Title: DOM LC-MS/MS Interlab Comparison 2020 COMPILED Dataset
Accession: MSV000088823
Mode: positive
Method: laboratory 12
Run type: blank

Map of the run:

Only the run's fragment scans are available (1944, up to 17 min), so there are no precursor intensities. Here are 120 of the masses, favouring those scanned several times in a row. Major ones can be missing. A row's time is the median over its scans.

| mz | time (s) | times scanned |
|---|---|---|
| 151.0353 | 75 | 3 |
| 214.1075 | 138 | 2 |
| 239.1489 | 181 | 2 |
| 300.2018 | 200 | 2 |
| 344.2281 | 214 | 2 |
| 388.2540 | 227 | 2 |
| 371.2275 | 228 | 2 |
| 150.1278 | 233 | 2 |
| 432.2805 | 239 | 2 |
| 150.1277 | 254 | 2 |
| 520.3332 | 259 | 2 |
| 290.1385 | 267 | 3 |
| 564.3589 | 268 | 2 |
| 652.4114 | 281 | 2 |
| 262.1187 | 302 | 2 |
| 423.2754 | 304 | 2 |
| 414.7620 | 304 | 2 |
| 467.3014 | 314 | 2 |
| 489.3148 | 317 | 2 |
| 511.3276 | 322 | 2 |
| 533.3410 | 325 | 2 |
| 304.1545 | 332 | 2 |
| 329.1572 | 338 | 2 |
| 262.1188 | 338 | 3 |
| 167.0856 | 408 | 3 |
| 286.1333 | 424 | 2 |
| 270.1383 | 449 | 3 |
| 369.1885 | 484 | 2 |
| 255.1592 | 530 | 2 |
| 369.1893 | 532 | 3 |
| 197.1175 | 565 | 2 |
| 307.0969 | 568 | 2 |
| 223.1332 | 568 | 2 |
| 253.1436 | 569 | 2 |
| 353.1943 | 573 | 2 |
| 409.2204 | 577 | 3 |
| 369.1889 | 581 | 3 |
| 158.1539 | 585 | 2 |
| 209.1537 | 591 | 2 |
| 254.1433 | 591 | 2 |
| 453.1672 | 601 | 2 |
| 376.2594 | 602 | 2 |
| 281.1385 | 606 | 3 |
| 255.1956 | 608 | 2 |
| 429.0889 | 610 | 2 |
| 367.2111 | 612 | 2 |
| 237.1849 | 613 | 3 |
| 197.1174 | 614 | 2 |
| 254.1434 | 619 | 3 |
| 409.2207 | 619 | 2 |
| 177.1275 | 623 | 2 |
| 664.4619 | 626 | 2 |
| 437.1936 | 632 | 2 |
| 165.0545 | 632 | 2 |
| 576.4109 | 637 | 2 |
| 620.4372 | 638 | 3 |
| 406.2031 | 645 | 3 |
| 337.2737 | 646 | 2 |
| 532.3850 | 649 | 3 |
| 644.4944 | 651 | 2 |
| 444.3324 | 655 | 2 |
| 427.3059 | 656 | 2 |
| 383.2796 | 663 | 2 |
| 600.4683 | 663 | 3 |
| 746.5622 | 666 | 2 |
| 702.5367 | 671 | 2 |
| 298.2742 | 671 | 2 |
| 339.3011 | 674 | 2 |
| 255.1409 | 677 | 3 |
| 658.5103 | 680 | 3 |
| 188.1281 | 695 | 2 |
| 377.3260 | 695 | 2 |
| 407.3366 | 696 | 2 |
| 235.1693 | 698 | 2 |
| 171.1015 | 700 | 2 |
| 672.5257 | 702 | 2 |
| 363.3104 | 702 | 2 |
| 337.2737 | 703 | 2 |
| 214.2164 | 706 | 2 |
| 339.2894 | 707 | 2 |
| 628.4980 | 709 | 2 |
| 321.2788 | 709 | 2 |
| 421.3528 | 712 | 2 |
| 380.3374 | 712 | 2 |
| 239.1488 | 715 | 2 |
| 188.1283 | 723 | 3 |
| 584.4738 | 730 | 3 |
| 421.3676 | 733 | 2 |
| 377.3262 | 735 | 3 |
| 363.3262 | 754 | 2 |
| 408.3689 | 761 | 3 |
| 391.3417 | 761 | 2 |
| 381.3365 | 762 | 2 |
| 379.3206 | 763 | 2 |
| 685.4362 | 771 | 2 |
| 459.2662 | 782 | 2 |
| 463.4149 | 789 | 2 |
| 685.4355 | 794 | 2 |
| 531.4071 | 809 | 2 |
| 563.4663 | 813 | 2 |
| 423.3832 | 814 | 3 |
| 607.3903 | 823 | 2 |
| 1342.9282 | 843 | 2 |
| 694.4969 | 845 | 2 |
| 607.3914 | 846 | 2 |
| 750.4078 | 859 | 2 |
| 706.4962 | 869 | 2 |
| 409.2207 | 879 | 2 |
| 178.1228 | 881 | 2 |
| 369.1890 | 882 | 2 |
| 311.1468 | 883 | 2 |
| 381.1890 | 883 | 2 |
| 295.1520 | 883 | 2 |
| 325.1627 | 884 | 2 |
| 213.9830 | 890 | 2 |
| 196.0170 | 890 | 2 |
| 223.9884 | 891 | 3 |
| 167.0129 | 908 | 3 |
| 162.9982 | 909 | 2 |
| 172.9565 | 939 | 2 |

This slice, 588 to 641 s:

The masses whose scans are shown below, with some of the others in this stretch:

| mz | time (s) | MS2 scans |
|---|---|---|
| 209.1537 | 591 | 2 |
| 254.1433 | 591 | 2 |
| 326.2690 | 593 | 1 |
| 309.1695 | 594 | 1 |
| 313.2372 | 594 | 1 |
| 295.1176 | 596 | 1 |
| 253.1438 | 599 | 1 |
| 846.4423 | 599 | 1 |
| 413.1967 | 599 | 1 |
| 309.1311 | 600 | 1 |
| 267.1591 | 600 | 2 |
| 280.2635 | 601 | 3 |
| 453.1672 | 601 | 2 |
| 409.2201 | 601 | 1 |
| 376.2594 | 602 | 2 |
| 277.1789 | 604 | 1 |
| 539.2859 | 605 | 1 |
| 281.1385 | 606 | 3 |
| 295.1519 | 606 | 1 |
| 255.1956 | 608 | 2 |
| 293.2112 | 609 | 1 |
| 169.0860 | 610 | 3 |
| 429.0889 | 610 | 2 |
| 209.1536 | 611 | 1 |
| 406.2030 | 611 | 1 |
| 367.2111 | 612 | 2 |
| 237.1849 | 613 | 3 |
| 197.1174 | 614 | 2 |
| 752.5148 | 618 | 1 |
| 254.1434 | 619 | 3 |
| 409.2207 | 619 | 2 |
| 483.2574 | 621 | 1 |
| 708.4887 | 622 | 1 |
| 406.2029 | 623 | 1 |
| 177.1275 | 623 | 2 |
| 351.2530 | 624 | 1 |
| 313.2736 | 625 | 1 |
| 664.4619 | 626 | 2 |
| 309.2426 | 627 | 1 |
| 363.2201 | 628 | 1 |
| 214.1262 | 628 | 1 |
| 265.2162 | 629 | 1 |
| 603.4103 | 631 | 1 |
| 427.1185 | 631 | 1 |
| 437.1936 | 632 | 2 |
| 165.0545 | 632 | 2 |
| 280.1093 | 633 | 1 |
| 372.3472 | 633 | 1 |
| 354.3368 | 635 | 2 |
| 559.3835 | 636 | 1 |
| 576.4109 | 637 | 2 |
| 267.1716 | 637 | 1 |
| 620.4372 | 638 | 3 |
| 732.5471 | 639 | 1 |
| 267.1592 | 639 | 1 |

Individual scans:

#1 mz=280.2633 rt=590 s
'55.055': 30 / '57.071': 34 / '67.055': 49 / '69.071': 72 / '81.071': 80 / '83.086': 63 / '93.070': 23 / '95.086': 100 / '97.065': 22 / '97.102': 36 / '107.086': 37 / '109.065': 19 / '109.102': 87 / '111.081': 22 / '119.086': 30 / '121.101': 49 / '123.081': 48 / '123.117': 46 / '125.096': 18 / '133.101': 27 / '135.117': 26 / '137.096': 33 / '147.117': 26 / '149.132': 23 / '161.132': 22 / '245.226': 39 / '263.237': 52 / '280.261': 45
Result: Tentatively the lipid FA 18:2 amide (C18H33NO, [M+H]+). Estimated probability 0.66.
Peak assignments:
  55.055: C4H7+
  57.071: C4H9+
  67.055: C5H7+
  69.071: C5H9+
  81.071: C6H9+
  83.086: C6H11+
  93.070: C7H9+
  95.086: C7H11+
  97.065: C6H9O+
  97.102: C7H13+
  107.086: C8H11+
  109.065: C7H9O+
  109.102: C8H13+
  111.081: C7H11O+
  119.086: C9H11+
  133.101: C10H13+
  147.117: C11H15+
  149.132: C11H17+
  245.226: C18H29+ loss of H2O + NH3
  263.237: C18H31O+ loss of NH3
  280.261: precursor

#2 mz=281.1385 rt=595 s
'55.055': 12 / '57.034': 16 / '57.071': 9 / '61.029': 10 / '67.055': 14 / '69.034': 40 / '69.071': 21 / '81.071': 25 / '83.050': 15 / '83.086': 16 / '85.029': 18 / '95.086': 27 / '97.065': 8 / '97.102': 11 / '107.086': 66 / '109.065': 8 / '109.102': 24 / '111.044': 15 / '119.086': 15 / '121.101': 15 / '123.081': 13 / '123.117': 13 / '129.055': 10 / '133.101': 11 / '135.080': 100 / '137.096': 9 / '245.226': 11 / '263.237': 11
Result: Composition C15H21O5+; not identified further. Estimated probability 0.92.
Peak assignments:
  55.055: C4H7+
  57.034: C3H5O+
  57.071: C4H9+
  61.029: C2H5O2+
  67.055: C5H7+
  69.034: C4H5O+
  69.071: C5H9+
  81.071: C6H9+
  83.050: C5H7O+
  83.086: C6H11+
  85.029: C4H5O2+
  95.086: C7H11+
  97.065: C6H9O+
  97.102: C7H13+
  107.086: C8H11+
  109.065: C7H9O+
  109.102: C8H13+
  111.044: C6H7O2+
  119.086: C9H11+
  129.055: C6H9O3+
  133.101: C10H13+
  135.080: C9H11O+

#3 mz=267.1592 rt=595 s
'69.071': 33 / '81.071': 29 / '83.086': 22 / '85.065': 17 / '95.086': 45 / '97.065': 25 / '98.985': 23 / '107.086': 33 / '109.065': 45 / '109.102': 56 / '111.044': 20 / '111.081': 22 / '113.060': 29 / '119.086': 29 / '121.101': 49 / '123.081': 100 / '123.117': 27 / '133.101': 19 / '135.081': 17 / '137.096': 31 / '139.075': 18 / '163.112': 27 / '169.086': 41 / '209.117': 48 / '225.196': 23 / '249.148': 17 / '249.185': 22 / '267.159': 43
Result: Composition C15H23O4+; not identified further. Estimated probability 0.99.
Peak assignments:
  69.071: C5H9+
  81.071: C6H9+
  83.086: C6H11+
  85.065: C5H9O+
  95.086: C7H11+
  97.065: C6H9O+
  107.086: C8H11+
  109.065: C7H9O+
  109.102: C8H13+
  111.044: C6H7O2+
  111.081: C7H11O+
  113.060: C6H9O2+
  119.086: C9H11+
  133.101: C10H13+
  135.081: C9H11O+
  139.075: C8H11O2+
  163.112: C11H15O+
  169.086: C9H13O3+ loss of C6H10O
  209.117: C12H17O3+ loss of C3H6O
  249.148: C15H21O3+ loss of H2O
  267.159: precursor

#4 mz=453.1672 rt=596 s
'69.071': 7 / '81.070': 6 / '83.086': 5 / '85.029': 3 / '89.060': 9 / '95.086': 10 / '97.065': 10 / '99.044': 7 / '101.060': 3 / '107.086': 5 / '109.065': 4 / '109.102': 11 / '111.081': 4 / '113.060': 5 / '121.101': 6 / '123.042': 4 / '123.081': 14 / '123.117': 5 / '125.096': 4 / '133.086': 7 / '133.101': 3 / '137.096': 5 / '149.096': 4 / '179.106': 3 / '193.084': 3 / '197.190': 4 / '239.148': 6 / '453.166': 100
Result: Fragments with one fitting formula: 109.102 C8H13+, 107.086 C8H11+, 95.086 C7H11+, 89.060 C4H9O2+, 85.029 C4H5O2+, 83.086 C6H11+, 81.070 C6H9+, 69.071 C5H9+. Possible markers: 89.060 (polyethylene glycol unit). Formula candidates: C22H30O8P+ 0.37. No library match.

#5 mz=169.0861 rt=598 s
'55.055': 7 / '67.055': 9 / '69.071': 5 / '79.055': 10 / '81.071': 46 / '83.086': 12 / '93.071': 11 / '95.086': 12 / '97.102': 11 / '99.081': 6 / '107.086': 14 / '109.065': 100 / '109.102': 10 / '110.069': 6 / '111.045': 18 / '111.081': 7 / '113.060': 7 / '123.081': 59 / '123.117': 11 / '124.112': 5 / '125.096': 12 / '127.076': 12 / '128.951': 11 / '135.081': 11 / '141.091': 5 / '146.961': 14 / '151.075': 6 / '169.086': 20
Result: Composition C9H13O3+; not identified further. Estimated probability 1.00.
Peak assignments:
  55.055: C4H7+
  67.055: C5H7+
  69.071: C5H9+
  79.055: C6H7+ loss of C3H6O3
  81.071: C6H9+ loss of C3H4O3
  83.086: C6H11+ loss of C3H2O3
  93.071: C7H9+ loss of C2H4O3
  95.086: C7H11+ loss of C2H2O3
  97.102: C7H13+ loss of C2O3
  99.081: C6H11O+ loss of C3H2O2
  107.086: C8H11+ loss of CH2O3
  109.065: C7H9O+ loss of C2H4O2
  111.045: C6H7O2+ loss of C3H6O
  111.081: C7H11O+ loss of C2H2O2
  113.060: C6H9O2+ loss of C3H4O
  127.076: C7H11O2+ loss of C2H2O
  141.091: C8H13O2+ loss of CO
  151.075: C9H11O2+ loss of H2O
  169.086: precursor

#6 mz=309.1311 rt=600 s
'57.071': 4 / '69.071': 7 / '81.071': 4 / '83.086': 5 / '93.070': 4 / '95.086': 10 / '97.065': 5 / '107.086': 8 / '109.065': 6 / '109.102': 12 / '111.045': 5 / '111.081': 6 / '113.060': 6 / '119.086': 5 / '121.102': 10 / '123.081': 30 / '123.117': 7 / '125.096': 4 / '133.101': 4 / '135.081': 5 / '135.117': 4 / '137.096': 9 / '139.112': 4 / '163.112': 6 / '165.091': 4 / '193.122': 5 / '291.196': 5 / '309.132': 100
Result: Tentative composition C14H22NaO6+. Another ion of the same compound would help confirm this. Estimated probability 0.78.
Peak assignments:
  57.071: C4H9+
  69.071: C5H9+
  81.071: C6H9+
  83.086: C6H11+
  93.070: C7H9+
  95.086: C7H11+
  97.065: C6H9O+
  107.086: C8H11+
  109.065: C7H9O+
  109.102: C8H13+
  111.045: C6H7O2+
  111.081: C7H11O+
  113.060: C6H9O2+
  119.086: C9H11+
  133.101: C10H13+
  135.081: C9H11O+
  139.112: C9H15O+
  163.112: C11H15O+
  165.091: C10H13O2+
  193.122: C12H17O2+
  309.132: precursor

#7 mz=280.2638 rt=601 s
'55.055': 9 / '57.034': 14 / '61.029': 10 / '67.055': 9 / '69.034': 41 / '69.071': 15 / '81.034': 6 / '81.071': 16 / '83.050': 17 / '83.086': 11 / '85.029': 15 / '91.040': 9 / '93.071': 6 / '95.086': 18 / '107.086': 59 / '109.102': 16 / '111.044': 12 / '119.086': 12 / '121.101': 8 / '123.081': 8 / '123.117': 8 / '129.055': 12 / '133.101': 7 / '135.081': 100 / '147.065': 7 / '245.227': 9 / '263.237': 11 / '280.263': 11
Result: Composition C18H34NO+; not identified further. Estimated probability 0.92.
Peak assignments:
  55.055: C4H7+
  57.034: C3H5O+
  67.055: C5H7+
  69.034: C4H5O+
  69.071: C5H9+
  81.034: C5H5O+
  81.071: C6H9+
  83.050: C5H7O+
  83.086: C6H11+
  93.071: C7H9+
  95.086: C7H11+
  107.086: C8H11+
  109.102: C8H13+
  119.086: C9H11+
  133.101: C10H13+
  135.081: C9H11O+
  245.227: C18H29+ loss of H2O + NH3
  263.237: C18H31O+ loss of NH3
  280.263: precursor

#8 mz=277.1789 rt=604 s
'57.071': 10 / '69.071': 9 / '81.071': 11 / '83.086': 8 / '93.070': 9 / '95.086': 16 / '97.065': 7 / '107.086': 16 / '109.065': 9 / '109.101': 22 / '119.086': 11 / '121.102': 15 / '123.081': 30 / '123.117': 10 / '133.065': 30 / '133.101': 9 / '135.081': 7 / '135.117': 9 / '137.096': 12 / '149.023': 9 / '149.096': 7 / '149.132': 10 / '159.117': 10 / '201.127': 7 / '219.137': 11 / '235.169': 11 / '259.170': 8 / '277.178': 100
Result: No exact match. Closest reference: Nootkatone, C=C(C)C1CCC2=CC(=O)CC(C)C2(C)C1 ([M+H]+ 219.1743), shifted by +58.0055 (+C2H2O2). Formula C17H24O3, [M+H]+. The scaffold is a hypothesis.
Peak assignments:
  57.071: C4H9+
  69.071: C5H9+
  81.071: C6H9+
  83.086: C6H11+
  93.070: C7H9+
  95.086: C7H11+
  97.065: C6H9O+
  107.086: C8H11+
  109.065: C7H9O+
  109.101: C8H13+
  119.086: C9H11+
  133.101: C10H13+
  135.081: C9H11O+
  149.096: C10H13O+
  149.132: C11H17+
  159.117: C12H15+
  219.137: C14H19O2+ loss of C3H6O
  235.169: C15H23O2+ loss of C2H2O
  259.170: C17H23O2+ loss of H2O
  277.178: precursor

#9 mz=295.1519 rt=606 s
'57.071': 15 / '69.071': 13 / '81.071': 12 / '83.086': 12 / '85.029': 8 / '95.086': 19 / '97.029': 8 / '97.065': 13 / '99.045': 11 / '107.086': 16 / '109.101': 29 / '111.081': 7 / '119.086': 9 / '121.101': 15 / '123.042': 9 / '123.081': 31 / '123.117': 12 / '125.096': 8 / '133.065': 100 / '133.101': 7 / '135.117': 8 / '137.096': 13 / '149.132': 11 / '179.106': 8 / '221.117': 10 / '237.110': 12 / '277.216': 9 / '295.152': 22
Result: Composition C14H24NaO5+; not identified further. Another ion of the same compound would help confirm this. Estimated probability 0.90.
Peak assignments:
  57.071: C4H9+
  69.071: C5H9+
  81.071: C6H9+
  83.086: C6H11+
  85.029: C4H5O2+
  95.086: C7H11+
  97.029: C5H5O2+
  97.065: C6H9O+
  99.045: C5H7O2+
  107.086: C8H11+
  109.101: C8H13+
  111.081: C7H11O+
  119.086: C9H11+
  123.042: C5H8NaO2+
  133.065: C9H9O+
  133.101: C10H13+
  149.132: C11H17+
  179.106: C9H16NaO2+
  237.110: C11H18NaO4+ loss of C3H6O
  295.152: precursor

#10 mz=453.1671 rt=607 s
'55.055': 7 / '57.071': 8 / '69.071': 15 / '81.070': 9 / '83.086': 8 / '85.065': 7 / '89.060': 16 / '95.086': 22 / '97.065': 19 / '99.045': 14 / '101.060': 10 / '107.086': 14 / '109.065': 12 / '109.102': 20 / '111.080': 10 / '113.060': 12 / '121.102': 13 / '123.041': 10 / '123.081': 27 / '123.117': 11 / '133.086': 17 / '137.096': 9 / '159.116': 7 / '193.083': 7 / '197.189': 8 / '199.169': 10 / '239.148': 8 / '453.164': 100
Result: Fragments with one fitting formula: 109.102 C8H13+, 107.086 C8H11+, 95.086 C7H11+, 89.060 C4H9O2+, 83.086 C6H11+, 81.070 C6H9+, 69.071 C5H9+, 57.071 C4H9+, 55.055 C4H7+. Possible markers: 89.060 (polyethylene glycol unit). Formula candidates: C24H25N2O7+ 0.08. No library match.

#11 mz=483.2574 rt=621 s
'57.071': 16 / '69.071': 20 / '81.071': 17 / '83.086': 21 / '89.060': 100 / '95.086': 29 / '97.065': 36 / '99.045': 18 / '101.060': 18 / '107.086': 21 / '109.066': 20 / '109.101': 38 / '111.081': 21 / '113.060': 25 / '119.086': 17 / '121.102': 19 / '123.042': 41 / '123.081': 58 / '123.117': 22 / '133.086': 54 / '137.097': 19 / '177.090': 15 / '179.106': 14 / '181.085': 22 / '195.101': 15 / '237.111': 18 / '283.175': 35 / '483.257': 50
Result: Fragments with one fitting formula: 119.086 C9H11+, 109.101 C8H13+, 107.086 C8H11+, 95.086 C7H11+, 89.060 C4H9O2+, 83.086 C6H11+, 81.071 C6H9+, 69.071 C5H9+, 57.071 C4H9+. Possible markers: 89.060 (polyethylene glycol unit). Formula candidates: C23H40NaO9+ 0.14. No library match.

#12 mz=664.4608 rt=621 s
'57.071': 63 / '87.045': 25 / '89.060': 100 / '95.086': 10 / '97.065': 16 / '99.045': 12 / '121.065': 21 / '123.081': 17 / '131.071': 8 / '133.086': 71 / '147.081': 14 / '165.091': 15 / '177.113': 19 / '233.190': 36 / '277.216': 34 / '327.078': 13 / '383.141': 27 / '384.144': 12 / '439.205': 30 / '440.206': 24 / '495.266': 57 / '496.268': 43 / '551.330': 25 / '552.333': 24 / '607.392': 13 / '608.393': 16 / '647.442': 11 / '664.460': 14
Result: Tentative composition C34H66NO11+. Estimated probability 0.79.
Peak assignments:
  57.071: C4H9+
  87.045: C4H7O2+
  89.060: C4H9O2+
  95.086: C7H11+
  97.065: C6H9O+
  99.045: C5H7O2+
  121.065: C8H9O+
  131.071: C6H11O3+
  133.086: C6H13O3+
  147.081: C10H11O+
  165.091: C10H13O2+
  177.113: C8H17O4+
  233.190: C16H25O+
  277.216: C18H29O2+
  647.442: C34H63O11+ loss of NH3
  664.460: precursor

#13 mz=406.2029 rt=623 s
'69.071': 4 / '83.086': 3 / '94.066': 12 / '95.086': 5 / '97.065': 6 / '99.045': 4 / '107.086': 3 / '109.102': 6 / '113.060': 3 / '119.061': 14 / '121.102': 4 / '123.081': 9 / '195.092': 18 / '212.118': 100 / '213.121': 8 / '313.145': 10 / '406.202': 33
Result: Composition C26H24N5+; not identified further. Estimated probability 0.91. Class: Benzene and substituted derivatives.
Peak assignments:
  69.071: C5H9+
  94.066: C6H8N+
  95.086: C7H11+
  109.102: C8H13+
  119.061: C7H7N2+
  195.092: C13H11N2+
  212.118: C13H14N3+
  313.145: C20H17N4+ loss of C6H7N
  406.202: precursor

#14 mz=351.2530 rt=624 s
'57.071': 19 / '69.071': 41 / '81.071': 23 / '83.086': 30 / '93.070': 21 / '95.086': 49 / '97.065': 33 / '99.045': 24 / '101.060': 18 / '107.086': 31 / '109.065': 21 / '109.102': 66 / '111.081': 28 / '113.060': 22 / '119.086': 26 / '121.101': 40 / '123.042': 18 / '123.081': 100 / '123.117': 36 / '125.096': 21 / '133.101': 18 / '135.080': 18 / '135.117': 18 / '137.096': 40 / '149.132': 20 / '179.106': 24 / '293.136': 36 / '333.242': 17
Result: Composition C21H35O4+; not identified further. Estimated probability 1.00.
Peak assignments:
  57.071: C4H9+
  69.071: C5H9+
  81.071: C6H9+
  83.086: C6H11+
  93.070: C7H9+
  95.086: C7H11+
  97.065: C6H9O+
  99.045: C5H7O2+
  101.060: C5H9O2+
  107.086: C8H11+
  109.065: C7H9O+
  109.102: C8H13+
  111.081: C7H11O+
  113.060: C6H9O2+
  119.086: C9H11+
  133.101: C10H13+
  135.080: C9H11O+
  149.132: C11H17+
  179.106: C11H15O2+
  333.242: C21H33O3+ loss of H2O
Structure candidates, most likely first:
  CCC1OC(=O)C(C)C(O)C(C)C(O)C(C)CC(C)C(=O)C(C)=CC1C as [M+H-H2O]+ 0.06
  CCC1OC(=O)C(C)=CC(C)C(O)C(C)CC(C)C(=O)C(C)=CC1C as [M+H]+ 0.04
  none of these 0.90

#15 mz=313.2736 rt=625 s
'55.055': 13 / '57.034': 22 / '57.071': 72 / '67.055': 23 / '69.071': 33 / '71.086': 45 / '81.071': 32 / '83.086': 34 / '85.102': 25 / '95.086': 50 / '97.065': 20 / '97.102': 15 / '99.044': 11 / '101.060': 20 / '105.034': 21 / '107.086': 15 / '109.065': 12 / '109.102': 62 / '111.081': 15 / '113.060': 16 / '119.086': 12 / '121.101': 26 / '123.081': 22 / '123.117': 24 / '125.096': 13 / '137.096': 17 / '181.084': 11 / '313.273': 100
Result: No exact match. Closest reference: FA 18:1 ([M+H]+ 283.2632), shifted by +30.0106 (+CH2O). Likely C19H36O3, observed as [M+H]+. The link is tentative.
Peak assignments:
  55.055: C4H7+
  57.034: C3H5O+
  57.071: C4H9+
  67.055: C5H7+
  69.071: C5H9+
  71.086: C5H11+
  81.071: C6H9+
  83.086: C6H11+
  85.102: C6H13+
  95.086: C7H11+
  97.065: C6H9O+
  97.102: C7H13+
  101.060: C5H9O2+
  107.086: C8H11+
  109.065: C7H9O+
  109.102: C8H13+
  111.081: C7H11O+
  119.086: C9H11+
  313.273: precursor

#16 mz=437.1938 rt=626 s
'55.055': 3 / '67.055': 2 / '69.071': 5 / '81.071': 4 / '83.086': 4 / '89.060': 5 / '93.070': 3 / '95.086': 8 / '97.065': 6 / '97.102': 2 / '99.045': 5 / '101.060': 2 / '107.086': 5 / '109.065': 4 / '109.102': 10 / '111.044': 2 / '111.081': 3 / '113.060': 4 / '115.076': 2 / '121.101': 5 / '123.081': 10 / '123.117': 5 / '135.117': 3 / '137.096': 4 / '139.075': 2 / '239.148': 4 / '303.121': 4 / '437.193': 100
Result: Level 4: C21H34O7 | [M+K]+.
Peak assignments:
  55.055: C4H7+
  67.055: C5H7+
  69.071: C5H9+
  81.071: C6H9+
  83.086: C6H11+
  89.060: C4H9O2+
  93.070: C7H9+
  95.086: C7H11+
  97.065: C6H9O+
  97.102: C7H13+
  99.045: C5H7O2+
  101.060: C5H9O2+
  107.086: C8H11+
  109.065: C7H9O+
  109.102: C8H13+
  111.044: C6H7O2+
  111.081: C7H11O+
  113.060: C6H9O2+
  115.076: C6H11O2+
  139.075: C8H11O2+
  239.148: C10H23O6+
  303.121: C12H24KO6+
  437.193: precursor

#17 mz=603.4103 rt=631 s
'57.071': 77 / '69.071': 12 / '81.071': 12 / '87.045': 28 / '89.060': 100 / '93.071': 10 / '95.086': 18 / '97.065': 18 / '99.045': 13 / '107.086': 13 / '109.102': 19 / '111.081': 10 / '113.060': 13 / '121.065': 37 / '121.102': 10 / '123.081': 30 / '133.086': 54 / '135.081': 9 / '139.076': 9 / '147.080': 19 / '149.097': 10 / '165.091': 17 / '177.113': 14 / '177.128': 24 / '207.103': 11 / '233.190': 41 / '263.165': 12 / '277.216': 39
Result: Tentative composition C32H59O10+. Estimated probability 0.77.
Peak assignments:
  57.071: C4H9+
  69.071: C5H9+
  81.071: C6H9+
  87.045: C4H7O2+
  89.060: C4H9O2+
  93.071: C7H9+
  95.086: C7H11+
  97.065: C6H9O+
  99.045: C5H7O2+
  107.086: C8H11+
  109.102: C8H13+
  111.081: C7H11O+
  113.060: C6H9O2+
  121.065: C8H9O+
  133.086: C6H13O3+
  135.081: C9H11O+
  139.076: C8H11O2+
  147.080: C10H11O+
  149.097: C10H13O+
  165.091: C10H13O2+
  177.113: C8H17O4+
  177.128: C12H17O+
  207.103: C12H15O3+
  233.190: C16H25O+
  263.165: C16H23O3+
  277.216: C18H29O2+

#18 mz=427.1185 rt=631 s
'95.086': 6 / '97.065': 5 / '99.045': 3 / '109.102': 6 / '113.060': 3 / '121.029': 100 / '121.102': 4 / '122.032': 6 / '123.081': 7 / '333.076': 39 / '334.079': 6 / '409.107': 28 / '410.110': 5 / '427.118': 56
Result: C26H19O6+; most likely C26H18O6 as [M+H]+. No structure assigned. Estimated probability 0.92.
Peak assignments:
  97.065: C6H9O+
  121.029: C7H5O2+
  333.076: C20H13O5+ loss of C6H6O
  409.107: C26H17O5+ loss of H2O
  427.118: precursor

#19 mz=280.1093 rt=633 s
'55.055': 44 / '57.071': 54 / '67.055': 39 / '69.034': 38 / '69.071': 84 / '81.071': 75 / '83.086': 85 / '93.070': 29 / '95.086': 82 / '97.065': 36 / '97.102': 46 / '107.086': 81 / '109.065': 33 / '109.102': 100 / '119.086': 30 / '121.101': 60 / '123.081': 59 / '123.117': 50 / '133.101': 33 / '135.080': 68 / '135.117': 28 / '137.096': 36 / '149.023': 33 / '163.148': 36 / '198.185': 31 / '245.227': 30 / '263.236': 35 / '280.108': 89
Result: Formula candidates: C14H19NO3P+ 0.54; C15H19ClNO2+ 0.15. The first would be C14H18NO3P as [M+H]+. Assuming C14H19NO3P+: assigned ions: 163.148 C12H19+, 133.101 C10H13+, 119.086 C9H11+, 109.102 C8H13+, 107.086 C8H11+, 97.102 C7H13+, 95.086 C7H11+, 93.070 C7H9+, 83.086 C6H11+, 81.071 C6H9+, 69.071 C5H9+, 67.055 C5H7+, 57.071 C4H9+, 55.055 C4H7+. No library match.

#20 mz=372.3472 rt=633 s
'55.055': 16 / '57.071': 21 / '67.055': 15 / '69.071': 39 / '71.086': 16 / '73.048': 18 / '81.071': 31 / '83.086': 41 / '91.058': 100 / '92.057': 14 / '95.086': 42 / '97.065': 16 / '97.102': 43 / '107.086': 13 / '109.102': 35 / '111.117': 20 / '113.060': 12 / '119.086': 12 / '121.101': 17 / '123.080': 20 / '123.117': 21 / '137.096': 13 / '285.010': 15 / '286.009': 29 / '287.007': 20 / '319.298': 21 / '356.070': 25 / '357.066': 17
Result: Composition C22H46NO3+; not identified further. A better scan would help confirm this. Estimated probability 0.94.
Peak assignments:
  55.055: C4H7+
  57.071: C4H9+
  67.055: C5H7+
  69.071: C5H9+
  71.086: C5H11+
  81.071: C6H9+
  83.086: C6H11+
  95.086: C7H11+
  97.065: C6H9O+
  97.102: C7H13+
  107.086: C8H11+
  109.102: C8H13+
  111.117: C8H15+
  113.060: C6H9O2+
  119.086: C9H11+
  319.298: C22H39O+ loss of 2 H2O + NH3

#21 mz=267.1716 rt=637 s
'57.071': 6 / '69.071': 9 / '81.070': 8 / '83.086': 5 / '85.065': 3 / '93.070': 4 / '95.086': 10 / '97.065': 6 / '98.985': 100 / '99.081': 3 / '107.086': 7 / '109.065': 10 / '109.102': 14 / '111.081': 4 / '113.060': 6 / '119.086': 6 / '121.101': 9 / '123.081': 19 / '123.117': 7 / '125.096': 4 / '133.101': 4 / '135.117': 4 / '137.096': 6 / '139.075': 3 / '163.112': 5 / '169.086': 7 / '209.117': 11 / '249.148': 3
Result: Fragments with one fitting formula: 119.086 C9H11+, 109.102 C8H13+, 107.086 C8H11+, 95.086 C7H11+, 83.086 C6H11+, 81.070 C6H9+, 69.071 C5H9+, 57.071 C4H9+. Formula candidates: C12H28O4P+ 0.39; C14H28KO2+ 0.09. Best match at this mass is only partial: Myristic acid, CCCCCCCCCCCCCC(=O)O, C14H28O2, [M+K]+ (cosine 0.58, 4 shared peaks).

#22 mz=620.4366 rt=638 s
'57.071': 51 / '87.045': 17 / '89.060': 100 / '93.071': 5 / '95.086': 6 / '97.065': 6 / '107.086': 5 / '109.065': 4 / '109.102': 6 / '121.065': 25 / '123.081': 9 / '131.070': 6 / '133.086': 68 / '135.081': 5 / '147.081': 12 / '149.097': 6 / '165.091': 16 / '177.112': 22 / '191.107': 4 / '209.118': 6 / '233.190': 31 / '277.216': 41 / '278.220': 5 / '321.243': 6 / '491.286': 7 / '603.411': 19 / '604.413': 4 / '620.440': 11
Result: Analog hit: Nonoxynol-9 | CCCCCCCCCc1ccc(OCCOCCOCCOCCOCCOCCOCCOCCOCCO)cc1 | [M+NH4]+ | delta -14.0157 | -CH2. Formula C32H58O10, [M+NH4]+. Reads as one CH2 fewer (demethylated form or lower homolog). Treat the relationship as a lead only.
Peak assignments:
  57.071: C4H9+
  87.045: C4H7O2+
  89.060: C4H9O2+
  93.071: C7H9+
  121.065: C8H9O+
  131.070: C6H11O3+
  133.086: C6H13O3+
  135.081: C9H11O+
  147.081: C10H11O+
  149.097: C10H13O+
  165.091: C10H13O2+
  177.112: C8H17O4+
  191.107: C12H15O2+
  209.118: C12H17O3+
  233.190: C16H25O+
  277.216: C18H29O2+
  321.243: C20H33O3+
  491.286: C24H43O10+
  603.411: C32H59O10+ loss of NH3
  620.440: precursor

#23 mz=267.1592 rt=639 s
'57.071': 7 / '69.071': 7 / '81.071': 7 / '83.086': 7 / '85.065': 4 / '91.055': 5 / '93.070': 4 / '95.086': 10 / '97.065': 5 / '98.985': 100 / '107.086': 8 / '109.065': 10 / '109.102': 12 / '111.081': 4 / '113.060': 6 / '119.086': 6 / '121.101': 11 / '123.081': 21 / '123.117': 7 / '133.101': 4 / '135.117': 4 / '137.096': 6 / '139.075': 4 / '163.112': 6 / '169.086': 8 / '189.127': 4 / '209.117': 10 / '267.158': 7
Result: Composition C15H23O4+; not identified further. Some main peaks are unassigned, so the spectrum may be mixed.

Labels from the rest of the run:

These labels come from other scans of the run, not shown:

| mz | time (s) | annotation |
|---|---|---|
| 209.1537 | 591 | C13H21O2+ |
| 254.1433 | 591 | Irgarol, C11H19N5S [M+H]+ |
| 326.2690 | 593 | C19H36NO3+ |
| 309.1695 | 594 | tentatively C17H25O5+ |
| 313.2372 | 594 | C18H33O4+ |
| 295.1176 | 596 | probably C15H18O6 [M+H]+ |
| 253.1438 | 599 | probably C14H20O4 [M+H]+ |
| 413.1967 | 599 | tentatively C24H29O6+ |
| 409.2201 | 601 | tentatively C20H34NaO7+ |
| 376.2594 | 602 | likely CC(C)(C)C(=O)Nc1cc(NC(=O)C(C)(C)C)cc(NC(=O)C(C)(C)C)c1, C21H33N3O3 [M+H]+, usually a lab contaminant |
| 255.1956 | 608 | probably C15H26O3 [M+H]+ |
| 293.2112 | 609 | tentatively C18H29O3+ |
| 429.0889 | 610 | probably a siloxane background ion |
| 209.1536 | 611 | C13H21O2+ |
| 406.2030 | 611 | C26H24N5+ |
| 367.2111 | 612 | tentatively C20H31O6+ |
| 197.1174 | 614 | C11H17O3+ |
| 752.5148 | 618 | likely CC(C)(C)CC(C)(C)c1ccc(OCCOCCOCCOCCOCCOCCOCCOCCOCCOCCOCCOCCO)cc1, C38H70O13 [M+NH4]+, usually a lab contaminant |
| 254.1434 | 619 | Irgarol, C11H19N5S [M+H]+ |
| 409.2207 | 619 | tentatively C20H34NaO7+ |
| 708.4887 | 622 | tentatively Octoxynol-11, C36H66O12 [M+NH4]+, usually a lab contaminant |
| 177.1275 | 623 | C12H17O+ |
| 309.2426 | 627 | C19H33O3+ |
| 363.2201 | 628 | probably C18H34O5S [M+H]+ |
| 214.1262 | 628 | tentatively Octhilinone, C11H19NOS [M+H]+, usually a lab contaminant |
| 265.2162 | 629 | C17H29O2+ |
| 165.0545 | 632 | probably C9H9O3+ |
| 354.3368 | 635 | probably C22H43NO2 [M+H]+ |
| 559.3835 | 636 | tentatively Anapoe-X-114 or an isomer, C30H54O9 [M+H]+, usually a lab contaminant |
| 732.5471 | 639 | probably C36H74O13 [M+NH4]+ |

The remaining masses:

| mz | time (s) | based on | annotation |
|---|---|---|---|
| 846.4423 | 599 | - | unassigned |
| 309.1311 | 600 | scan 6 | tentatively C14H22NaO6+ |
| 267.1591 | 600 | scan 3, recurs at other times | C15H23O4+ (perhaps background, or a peak's tail) |
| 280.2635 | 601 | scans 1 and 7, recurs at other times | tentatively FA 18:2 amide, C18H33NO [M+H]+ (perhaps background, or a peak's tail) |
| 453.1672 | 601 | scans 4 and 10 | unassigned |
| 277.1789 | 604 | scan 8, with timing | probably C17H24O3 [M+H]+, though it may just be [M+Na]+ of the molecule that gives 255.1956 (C15H26O3) |
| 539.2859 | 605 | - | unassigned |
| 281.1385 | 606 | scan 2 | C15H21O5+ |
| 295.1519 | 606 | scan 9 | probably C14H24NaO5+ |
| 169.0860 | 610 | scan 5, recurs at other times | C9H13O3+ (perhaps background, or a peak's tail) |
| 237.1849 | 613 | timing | probably [M+H-H2O]+ of the molecule that gives 255.1956 (C15H26O3) |
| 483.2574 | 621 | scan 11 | unassigned |
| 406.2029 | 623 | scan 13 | C26H24N5+ |
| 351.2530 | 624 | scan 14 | C21H35O4+ |
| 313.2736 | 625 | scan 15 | probably C19H36O3 [M+H]+ |
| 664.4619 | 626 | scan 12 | tentatively C34H66NO11+, in a PEG-type series, so probably a contaminant |
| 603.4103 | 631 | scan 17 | tentatively C32H59O10+, in a PEG-type series, so probably a contaminant |
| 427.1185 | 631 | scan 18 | probably C26H18O6 [M+H]+ |
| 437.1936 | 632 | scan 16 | probably C21H34O7 [M+K]+ |
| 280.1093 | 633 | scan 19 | unassigned |
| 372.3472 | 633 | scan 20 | probably C22H46NO3+ |
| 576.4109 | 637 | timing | probably [M+NH4]+ of the molecule that gives 559.3835 (tentatively Anapoe-X-114 or an isomer), usually a lab contaminant |
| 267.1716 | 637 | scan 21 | unassigned |
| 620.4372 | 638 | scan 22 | probably C32H58O10 [M+NH4]+, in a PEG-type series, so probably a contaminant |
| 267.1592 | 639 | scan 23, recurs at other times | probably C15H23O4+ (the spectrum may be mixed) (perhaps background, or a peak's tail) |

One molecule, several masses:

- At 608 s, 2 masses probably come from one molecule, C15H26O3: 255.1956 [M+H]+ and 237.1849 [M+H-H2O]+.
- At 636 s, 2 masses probably come from one molecule, tentatively Anapoe-X-114 or an isomer (C30H54O9), usually a lab contaminant: 559.3835 [M+H]+ and 576.4109 [M+NH4]+.